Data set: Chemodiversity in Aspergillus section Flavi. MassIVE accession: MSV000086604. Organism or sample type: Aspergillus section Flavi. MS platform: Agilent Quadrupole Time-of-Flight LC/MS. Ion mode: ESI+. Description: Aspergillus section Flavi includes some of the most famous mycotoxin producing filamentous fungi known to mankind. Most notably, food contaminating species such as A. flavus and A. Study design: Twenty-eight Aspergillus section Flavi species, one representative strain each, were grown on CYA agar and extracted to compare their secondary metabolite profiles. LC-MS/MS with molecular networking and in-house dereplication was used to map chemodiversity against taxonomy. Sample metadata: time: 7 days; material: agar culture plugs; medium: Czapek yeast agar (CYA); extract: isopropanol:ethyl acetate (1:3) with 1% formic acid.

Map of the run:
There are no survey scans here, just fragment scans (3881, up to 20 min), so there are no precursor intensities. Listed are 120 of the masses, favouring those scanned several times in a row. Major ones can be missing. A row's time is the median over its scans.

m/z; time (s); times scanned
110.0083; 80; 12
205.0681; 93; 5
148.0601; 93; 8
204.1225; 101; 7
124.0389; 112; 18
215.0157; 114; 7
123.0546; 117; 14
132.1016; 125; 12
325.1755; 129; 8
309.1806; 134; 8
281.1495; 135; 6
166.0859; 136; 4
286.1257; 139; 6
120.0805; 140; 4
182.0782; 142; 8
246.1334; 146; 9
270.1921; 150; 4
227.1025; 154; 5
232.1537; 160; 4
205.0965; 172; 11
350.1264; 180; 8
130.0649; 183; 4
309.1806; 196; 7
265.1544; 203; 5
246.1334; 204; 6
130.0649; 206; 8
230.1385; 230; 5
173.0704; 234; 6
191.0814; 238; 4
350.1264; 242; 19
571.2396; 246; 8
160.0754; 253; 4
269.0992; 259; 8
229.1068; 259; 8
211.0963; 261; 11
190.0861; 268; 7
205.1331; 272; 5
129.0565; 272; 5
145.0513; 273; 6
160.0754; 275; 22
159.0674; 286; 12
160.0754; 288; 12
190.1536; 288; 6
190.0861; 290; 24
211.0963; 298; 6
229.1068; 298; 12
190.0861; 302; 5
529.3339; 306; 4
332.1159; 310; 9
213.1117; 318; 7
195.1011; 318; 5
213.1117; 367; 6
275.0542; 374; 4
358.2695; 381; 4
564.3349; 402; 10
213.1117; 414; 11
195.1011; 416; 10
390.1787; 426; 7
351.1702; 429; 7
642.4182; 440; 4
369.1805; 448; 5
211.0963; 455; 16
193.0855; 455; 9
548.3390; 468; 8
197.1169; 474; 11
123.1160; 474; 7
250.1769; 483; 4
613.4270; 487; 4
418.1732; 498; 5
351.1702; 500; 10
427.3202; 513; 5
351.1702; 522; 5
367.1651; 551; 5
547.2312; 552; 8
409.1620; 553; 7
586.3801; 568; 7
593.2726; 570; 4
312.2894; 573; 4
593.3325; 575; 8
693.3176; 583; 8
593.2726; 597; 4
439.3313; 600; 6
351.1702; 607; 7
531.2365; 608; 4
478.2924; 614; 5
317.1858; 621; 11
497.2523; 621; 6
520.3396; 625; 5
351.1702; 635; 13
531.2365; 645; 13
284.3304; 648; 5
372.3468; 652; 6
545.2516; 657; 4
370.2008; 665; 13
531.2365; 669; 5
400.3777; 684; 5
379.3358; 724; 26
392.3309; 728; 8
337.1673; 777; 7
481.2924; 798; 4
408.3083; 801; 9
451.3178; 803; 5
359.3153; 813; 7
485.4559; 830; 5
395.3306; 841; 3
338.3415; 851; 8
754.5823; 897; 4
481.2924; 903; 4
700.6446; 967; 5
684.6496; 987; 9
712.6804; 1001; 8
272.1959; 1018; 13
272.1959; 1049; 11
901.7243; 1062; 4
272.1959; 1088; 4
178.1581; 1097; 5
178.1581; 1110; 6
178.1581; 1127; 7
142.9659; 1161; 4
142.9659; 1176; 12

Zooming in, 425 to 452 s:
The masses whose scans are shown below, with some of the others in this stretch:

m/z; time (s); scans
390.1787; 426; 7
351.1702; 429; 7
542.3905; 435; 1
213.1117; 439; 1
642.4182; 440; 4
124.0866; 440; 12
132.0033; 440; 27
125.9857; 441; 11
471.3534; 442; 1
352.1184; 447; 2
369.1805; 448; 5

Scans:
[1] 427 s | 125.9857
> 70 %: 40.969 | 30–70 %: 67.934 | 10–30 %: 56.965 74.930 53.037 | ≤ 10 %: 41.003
Reads as inorganic or metal-containing ion.

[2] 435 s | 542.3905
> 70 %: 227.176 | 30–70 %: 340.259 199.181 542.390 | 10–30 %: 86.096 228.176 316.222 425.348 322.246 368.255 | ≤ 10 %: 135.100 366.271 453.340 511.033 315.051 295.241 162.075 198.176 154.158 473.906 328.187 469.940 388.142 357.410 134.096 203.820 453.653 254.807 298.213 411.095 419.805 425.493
Likely formula C27H51N5O6 ([M+H]+, ion C27H52N5O6+).
Annotated peaks: 86.096 C5H12N+; 135.100 C6H15O3+; 154.158 C10H20N+; 162.075 C6H12NO4+; 199.181 C11H23N2O+; 227.176 C12H23N2O2+; 295.241 C22H31+; 316.222 C15H30N3O4+; 328.187 C15H26N3O5+; 340.259 C18H34N3O3+; 366.271 C15H36N5O5+; 368.255 C19H34N3O4+; 425.348 C23H45N4O3+; 453.340 C24H45N4O4+ loss of C3H7NO2; 542.390 precursor

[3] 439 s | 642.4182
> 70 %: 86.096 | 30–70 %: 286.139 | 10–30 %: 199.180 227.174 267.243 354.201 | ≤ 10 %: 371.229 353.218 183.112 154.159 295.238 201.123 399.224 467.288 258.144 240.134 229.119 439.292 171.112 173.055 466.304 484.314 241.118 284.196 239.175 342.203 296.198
Likely formula C30H52N6O8 ([M+NH4]+, ion C30H56N7O8+).
Annotated peaks: 86.096 C5H12N+; 154.159 C10H20N+; 183.112 C9H15N2O2+; 199.180 C11H23N2O+; 201.123 C9H17N2O3+; 227.174 C12H23N2O2+; 240.134 C11H18N3O3+; 267.243 C16H31N2O+; 295.238 C17H31N2O2+; 354.201 C17H28N3O5+; 371.229 C17H31N4O5+; 399.224 C18H31N4O6+

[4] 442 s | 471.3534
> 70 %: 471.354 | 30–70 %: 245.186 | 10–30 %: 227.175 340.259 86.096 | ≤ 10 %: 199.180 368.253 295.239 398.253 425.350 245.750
Likely formula C24H46N4O5 ([M+H]+, ion C24H47N4O5+).
Annotated peaks: 86.096 C5H12N+; 199.180 C11H23N2O+; 227.175 C12H23N2O2+; 245.186 C12H25N2O3+; 295.239 C17H31N2O2+; 340.259 C18H34N3O3+; 368.253 C19H34N3O4+; 471.354 precursor

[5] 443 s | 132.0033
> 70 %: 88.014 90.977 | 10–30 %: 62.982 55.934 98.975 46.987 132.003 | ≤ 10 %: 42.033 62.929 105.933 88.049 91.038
Probably not a sample metabolite as such: salt cluster ion, C3H4NO2Na2+. A better scan would help confirm this.

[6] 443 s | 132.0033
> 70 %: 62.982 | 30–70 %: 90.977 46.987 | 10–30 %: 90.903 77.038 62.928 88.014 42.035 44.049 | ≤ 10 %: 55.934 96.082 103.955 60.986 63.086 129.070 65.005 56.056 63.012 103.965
Probably not a sample metabolite as such: salt cluster ion, C3H4NO2Na2+.

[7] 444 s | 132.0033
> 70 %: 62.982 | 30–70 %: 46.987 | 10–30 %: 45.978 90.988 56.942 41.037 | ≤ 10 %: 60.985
Reads as inorganic or metal-containing ion.

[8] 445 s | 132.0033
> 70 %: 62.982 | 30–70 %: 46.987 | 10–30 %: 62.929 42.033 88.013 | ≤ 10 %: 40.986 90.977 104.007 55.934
Reads as inorganic or metal-containing ion.

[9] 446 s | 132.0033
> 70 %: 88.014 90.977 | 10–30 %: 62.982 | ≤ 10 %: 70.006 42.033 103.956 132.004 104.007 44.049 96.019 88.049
Probably not a sample metabolite as such: salt cluster ion, C3H4NO2Na2+. A better scan would help confirm this.

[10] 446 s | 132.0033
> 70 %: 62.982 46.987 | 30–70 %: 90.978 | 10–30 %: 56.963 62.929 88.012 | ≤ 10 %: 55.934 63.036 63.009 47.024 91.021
Reads as inorganic or metal-containing ion.

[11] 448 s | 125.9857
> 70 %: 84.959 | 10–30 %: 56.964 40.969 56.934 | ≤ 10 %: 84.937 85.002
Reads as inorganic or metal-containing ion.

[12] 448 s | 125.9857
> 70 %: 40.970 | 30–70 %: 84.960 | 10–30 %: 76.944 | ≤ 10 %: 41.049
Reads as inorganic or metal-containing ion. A better scan would help confirm this.

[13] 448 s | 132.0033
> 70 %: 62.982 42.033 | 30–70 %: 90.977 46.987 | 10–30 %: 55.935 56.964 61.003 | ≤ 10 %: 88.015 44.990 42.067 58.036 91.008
Reads as inorganic or metal-containing ion.

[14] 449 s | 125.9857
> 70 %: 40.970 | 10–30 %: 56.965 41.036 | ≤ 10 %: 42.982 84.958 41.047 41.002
Reads as inorganic or metal-containing ion.

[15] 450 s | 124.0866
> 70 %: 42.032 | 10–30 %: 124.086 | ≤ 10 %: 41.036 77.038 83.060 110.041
Ion formula C6H10N3+; adduct and structure open. A better scan would help confirm this.

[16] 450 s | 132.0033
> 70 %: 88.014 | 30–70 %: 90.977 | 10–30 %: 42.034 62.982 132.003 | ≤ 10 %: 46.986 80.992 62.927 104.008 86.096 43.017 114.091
Reads as inorganic or metal-containing ion. A better scan would help confirm this.

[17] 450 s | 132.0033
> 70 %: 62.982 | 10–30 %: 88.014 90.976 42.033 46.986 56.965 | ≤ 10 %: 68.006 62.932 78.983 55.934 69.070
Reads as inorganic or metal-containing ion.

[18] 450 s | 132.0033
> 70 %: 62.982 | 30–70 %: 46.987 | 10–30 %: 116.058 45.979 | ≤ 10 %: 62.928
Reads as inorganic or metal-containing ion.

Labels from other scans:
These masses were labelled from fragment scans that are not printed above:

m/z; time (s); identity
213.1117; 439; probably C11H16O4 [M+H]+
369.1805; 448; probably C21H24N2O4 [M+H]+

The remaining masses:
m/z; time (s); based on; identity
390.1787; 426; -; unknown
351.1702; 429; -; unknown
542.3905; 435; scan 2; probably C27H51N5O6 [M+H]+
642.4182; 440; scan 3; probably C30H52N6O8 [M+NH4]+
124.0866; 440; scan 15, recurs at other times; probably C6H10N3+ (perhaps background, or a peak's tail)
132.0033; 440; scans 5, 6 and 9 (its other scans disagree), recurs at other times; probably a salt cluster ion (perhaps background, or a peak's tail)
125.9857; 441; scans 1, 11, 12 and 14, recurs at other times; probably an inorganic or metal-containing ion (perhaps background, or a peak's tail)
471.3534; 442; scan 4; probably C24H46N4O5 [M+H]+
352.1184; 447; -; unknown